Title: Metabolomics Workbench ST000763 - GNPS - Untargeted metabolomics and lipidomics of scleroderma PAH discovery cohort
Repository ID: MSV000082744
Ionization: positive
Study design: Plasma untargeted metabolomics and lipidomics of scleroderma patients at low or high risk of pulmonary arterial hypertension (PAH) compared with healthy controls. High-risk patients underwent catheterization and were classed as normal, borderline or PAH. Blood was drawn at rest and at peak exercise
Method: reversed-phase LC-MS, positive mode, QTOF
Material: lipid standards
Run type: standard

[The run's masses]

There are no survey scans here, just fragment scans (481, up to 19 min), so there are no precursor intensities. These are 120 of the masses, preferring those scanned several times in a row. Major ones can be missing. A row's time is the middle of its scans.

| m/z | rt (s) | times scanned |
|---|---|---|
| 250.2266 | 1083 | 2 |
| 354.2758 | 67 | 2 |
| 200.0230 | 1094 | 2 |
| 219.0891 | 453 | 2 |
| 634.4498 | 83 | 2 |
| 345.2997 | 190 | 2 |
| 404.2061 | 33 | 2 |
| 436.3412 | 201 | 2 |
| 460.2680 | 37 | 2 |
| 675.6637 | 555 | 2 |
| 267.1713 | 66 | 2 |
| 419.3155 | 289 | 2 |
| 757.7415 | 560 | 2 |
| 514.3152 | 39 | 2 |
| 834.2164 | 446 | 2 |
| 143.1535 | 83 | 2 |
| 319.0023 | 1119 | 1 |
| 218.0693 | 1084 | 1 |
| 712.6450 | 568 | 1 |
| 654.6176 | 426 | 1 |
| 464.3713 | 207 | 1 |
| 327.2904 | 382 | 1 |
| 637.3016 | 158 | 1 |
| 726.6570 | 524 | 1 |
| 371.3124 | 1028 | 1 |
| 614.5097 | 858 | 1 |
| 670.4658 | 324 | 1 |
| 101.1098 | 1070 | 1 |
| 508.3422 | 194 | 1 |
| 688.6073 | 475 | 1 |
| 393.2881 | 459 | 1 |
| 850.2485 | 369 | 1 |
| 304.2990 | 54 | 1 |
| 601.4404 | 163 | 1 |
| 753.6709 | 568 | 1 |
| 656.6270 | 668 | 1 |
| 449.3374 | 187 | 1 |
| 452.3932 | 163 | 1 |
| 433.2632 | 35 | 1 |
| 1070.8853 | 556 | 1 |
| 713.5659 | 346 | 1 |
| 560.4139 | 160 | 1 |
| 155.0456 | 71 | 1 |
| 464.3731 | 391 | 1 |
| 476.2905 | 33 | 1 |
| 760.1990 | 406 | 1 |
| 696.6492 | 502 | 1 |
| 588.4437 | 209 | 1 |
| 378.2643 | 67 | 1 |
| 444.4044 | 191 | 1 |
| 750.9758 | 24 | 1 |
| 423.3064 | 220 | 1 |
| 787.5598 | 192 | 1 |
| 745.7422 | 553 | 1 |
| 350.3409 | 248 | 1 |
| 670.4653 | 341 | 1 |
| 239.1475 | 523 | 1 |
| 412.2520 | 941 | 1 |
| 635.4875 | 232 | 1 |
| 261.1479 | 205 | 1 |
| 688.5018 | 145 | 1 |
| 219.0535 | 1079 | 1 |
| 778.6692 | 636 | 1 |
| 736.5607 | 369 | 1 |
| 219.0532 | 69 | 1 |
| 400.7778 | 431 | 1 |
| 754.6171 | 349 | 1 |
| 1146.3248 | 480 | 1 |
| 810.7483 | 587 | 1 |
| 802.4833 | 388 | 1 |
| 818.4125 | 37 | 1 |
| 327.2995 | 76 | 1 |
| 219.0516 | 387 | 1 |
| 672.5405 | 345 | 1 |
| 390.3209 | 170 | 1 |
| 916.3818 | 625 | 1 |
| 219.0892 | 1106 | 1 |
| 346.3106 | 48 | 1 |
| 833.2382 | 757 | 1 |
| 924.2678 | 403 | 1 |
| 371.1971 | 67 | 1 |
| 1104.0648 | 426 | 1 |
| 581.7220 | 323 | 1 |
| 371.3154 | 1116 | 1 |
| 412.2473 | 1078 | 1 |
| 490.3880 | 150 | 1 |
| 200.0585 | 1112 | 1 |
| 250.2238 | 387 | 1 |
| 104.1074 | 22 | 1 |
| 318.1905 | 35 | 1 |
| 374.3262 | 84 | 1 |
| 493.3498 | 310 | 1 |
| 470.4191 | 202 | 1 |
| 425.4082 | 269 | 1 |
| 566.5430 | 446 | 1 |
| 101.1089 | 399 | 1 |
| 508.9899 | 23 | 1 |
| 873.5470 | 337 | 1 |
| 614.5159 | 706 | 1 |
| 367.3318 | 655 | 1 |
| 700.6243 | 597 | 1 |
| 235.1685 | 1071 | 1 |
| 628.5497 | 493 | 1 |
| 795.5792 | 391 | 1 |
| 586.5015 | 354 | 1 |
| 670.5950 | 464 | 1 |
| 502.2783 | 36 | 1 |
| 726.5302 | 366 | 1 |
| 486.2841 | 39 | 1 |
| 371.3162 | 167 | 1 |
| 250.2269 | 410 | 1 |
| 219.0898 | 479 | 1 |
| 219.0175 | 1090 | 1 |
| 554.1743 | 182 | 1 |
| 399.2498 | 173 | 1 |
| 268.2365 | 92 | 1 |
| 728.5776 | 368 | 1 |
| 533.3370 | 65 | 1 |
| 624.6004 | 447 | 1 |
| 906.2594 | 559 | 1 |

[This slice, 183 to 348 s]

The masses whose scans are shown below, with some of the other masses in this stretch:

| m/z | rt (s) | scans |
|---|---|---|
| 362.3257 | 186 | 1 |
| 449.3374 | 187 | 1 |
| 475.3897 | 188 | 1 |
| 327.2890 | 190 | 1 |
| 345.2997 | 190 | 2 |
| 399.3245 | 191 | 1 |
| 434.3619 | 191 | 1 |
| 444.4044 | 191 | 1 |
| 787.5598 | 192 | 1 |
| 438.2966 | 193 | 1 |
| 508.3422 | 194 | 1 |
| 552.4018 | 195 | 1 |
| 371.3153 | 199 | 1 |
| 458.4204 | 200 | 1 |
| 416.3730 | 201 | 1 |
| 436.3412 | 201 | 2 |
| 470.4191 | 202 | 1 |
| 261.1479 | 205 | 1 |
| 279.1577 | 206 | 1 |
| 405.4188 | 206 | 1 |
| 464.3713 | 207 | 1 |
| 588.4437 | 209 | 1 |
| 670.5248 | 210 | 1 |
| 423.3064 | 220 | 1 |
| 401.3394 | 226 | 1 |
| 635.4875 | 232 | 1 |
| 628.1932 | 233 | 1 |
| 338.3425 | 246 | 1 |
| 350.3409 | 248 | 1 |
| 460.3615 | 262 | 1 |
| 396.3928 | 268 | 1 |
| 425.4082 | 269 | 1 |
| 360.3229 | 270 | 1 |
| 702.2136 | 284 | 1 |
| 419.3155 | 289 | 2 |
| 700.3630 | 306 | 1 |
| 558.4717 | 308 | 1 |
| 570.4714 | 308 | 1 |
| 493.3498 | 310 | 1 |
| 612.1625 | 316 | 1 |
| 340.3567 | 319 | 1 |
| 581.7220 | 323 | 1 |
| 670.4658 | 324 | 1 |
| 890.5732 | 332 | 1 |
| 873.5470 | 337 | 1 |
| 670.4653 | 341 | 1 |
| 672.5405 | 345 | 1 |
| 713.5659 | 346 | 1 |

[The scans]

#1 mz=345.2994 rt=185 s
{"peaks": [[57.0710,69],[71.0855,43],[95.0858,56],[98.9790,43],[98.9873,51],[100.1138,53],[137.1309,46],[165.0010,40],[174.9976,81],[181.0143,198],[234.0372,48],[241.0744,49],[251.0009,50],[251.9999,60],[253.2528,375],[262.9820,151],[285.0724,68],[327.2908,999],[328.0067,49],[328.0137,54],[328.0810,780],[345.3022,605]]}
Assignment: Precursor loses H2O to 327.2908. Likely formula C20H40O4 ([M+H]+, ion C20H41O4+). This scan alone may not settle the call.

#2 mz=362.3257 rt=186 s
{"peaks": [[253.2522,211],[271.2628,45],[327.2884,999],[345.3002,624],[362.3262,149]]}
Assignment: Appears at about the same time as scan 1, and together they fit one molecule, C20H40O4, as [M+H]+ there and [M+NH4]+ here. Precursor loses NH3 to 345.3002, H2O + NH3 to 327.2884. Probably MG 17:0, C20H40O4, as [M+NH4]+.

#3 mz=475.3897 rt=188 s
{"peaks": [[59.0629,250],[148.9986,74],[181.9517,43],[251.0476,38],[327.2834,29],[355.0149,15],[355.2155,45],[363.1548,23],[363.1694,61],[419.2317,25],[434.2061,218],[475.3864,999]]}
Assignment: The ion is C29H51N2O3+. This ion alone may not settle the call.

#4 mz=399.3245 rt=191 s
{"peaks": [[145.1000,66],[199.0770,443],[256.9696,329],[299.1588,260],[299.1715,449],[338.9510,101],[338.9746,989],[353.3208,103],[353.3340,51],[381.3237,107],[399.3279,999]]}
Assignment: Precursor loses CH2O2 to 353.3208. Best ion formula, uncertain: C27H43O2+. This scan alone may not settle the call.

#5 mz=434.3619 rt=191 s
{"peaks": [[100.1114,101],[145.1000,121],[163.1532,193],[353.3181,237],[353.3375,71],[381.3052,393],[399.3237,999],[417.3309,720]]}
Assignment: Precursor loses H2O + NH3 to 399.3237. Likely formula C27H44O3 ([M+NH4]+, ion C27H48NO3+).

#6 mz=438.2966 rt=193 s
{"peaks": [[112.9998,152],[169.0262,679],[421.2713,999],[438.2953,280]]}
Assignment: Precursor loses NH3 to 421.2713. Candidate ion formulas, none certain: C21H45NO6P+ 0.81; C26H41NNaO3+ 0.09. Under C21H45NO6P+: peaks explained: 421.2713 C21H42O6P+, 169.0262 C4H10O5P+, 112.9998 CH6O4P+.

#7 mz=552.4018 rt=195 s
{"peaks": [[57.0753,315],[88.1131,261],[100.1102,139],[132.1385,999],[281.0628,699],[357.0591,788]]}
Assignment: Best ion formula, uncertain: C28H59NO7P+.

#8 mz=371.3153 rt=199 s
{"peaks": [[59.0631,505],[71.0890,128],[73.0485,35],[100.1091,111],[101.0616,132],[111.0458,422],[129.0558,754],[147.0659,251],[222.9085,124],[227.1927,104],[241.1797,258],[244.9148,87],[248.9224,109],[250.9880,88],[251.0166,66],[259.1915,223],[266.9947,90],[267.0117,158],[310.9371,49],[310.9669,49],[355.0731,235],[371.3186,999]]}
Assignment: Assigned ions: 241.1797 C14H25O3+, 129.0558 C6H9O3+. Likely formula C22H42O4 ([M+H]+, ion C22H43O4+).

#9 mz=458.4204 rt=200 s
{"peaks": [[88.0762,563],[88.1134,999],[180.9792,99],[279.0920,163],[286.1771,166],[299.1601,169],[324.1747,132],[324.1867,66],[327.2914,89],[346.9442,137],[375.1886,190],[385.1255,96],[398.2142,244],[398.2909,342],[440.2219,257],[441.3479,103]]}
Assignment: Best ion formula, uncertain: C27H56NO4+.

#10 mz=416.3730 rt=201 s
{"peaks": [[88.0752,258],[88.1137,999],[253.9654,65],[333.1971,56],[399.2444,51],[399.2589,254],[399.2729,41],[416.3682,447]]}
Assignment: Best ion formula, uncertain: C24H50NO4+. This scan alone may not settle the call.

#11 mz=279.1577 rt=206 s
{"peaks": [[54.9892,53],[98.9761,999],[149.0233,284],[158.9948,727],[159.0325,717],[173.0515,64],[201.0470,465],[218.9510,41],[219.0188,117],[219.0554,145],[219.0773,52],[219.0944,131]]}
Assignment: Best ion formula, uncertain: C16H23O4+. May be an in-source fragment. Some main peaks are unassigned, so the spectrum may be mixed.

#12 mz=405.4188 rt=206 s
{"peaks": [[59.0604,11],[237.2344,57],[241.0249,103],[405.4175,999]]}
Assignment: Best ion formula, uncertain: C27H53N2+. This scan alone may not settle the call.

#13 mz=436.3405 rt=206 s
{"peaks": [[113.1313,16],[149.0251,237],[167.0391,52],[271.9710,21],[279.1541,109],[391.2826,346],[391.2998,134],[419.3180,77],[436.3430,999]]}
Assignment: Precursor loses C2H7N to 391.2826. Likely formula C26H42O4 ([M+NH4]+, ion C26H46NO4+).

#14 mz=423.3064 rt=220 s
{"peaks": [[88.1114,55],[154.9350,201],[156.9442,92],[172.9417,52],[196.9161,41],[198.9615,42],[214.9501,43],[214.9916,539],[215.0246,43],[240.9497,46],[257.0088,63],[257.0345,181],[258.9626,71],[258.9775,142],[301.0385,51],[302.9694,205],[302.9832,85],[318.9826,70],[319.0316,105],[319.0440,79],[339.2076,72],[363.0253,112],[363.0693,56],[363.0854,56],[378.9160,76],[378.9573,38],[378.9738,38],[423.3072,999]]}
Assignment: Best ion formula, uncertain: C23H44NaO5+. This ion alone may not settle the call. Some main peaks are unassigned, so the spectrum may be mixed.

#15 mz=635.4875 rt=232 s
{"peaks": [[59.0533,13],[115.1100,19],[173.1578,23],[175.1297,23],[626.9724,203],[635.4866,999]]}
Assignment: Best ion formula, uncertain: C34H70N2O6P+. What was isolated is the M+2 isotope of that ion.

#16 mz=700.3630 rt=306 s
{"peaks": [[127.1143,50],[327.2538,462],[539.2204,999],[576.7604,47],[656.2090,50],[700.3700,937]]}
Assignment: Candidate ion formulas, none certain: C45H50NO6+ 0.12.

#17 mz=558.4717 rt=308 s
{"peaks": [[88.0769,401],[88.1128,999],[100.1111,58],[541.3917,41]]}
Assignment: Fragments with one fitting formula: 100.1111 C6H14N+, 88.1128 C5H14N+, 88.0769 C4H10NO+. Candidate ion formulas, none certain: C32H64NO6+ 0.78.

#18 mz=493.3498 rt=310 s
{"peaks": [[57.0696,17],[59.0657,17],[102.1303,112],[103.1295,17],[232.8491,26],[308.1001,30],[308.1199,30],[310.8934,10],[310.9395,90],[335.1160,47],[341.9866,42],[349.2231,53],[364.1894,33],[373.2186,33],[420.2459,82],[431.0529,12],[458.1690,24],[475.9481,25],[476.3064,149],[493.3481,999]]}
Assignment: The ion is C27H50NaO6+. This ion alone may not settle the call.

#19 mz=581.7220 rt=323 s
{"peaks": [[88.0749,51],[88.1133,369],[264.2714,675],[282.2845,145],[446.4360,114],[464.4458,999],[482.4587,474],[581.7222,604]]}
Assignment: Fragments with one fitting formula: 88.1133 C5H14N+, 88.0749 C4H10NO+.

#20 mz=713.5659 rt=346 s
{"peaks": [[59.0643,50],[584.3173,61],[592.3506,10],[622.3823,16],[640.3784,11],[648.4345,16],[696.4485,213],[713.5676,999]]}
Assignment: The ion is C40H77N2O8+. This ion alone may not settle the call.

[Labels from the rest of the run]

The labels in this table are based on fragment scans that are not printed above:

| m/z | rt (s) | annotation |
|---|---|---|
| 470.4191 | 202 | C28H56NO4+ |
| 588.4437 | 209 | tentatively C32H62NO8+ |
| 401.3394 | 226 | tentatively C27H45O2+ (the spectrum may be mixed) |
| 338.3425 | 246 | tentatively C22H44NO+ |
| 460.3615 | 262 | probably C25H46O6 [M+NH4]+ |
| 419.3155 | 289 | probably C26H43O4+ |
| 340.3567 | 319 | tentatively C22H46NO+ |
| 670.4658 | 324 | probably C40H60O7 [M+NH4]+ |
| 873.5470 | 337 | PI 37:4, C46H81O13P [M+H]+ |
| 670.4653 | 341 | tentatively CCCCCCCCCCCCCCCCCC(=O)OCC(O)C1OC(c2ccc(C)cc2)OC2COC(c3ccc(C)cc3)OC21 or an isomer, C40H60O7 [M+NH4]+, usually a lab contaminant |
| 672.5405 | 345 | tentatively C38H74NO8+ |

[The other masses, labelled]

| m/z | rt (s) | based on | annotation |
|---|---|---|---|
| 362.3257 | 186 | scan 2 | likely MG 17:0, C20H40O4 [M+NH4]+ |
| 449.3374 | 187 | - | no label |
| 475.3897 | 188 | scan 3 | probably C29H51N2O3+ |
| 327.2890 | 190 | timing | probably [M+H-H2O]+ of the molecule that gives 362.3257 (likely MG 17:0) |
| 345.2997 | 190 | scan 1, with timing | probably [M+H]+ of the molecule that gives 362.3257 (likely MG 17:0) |
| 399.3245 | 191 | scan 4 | tentatively C27H43O2+ |
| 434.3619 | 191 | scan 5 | probably C27H44O3 [M+NH4]+ |
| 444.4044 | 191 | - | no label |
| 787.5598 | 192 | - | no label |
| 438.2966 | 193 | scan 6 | no label |
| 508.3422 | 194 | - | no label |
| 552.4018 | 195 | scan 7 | tentatively C28H59NO7P+ |
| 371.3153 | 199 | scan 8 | probably C22H42O4 [M+H]+ |
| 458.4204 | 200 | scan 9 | tentatively C27H56NO4+ |
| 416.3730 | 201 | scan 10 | tentatively C24H50NO4+ |
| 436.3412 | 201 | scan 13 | probably C26H42O4 [M+NH4]+ |
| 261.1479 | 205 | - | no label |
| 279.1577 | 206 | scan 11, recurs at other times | tentatively C16H23O4+ (the spectrum may be mixed) (perhaps background, or a peak's tail) |
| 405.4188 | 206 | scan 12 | tentatively C27H53N2+ |
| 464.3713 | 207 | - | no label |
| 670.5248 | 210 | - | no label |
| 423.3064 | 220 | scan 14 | tentatively C23H44NaO5+ (the spectrum may be mixed) |
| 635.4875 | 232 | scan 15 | perhaps an isotope peak of C34H70N2O6P+ |
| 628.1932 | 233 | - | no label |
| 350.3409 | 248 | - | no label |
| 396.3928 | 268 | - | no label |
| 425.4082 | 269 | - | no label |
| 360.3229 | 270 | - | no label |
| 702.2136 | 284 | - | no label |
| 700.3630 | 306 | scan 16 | no label |
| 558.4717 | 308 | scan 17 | no label |
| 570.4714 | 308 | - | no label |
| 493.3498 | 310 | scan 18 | probably C27H50NaO6+ |
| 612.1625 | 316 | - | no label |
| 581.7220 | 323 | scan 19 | no label |
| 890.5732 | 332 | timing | probably [M+NH4]+ of the molecule that gives 873.5470 (PI 37:4) |
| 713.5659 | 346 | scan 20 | probably C40H77N2O8+ |

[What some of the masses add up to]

- At 186 s, 3 masses probably come from one molecule, likely MG 17:0 (C20H40O4): 362.3257 [M+NH4]+, 345.2997 [M+H]+ and 327.2890 [M+H-H2O]+.
- At 337 s, 2 masses probably come from one molecule, PI 37:4 (C46H81O13P): 873.5470 [M+H]+ and 890.5732 [M+NH4]+.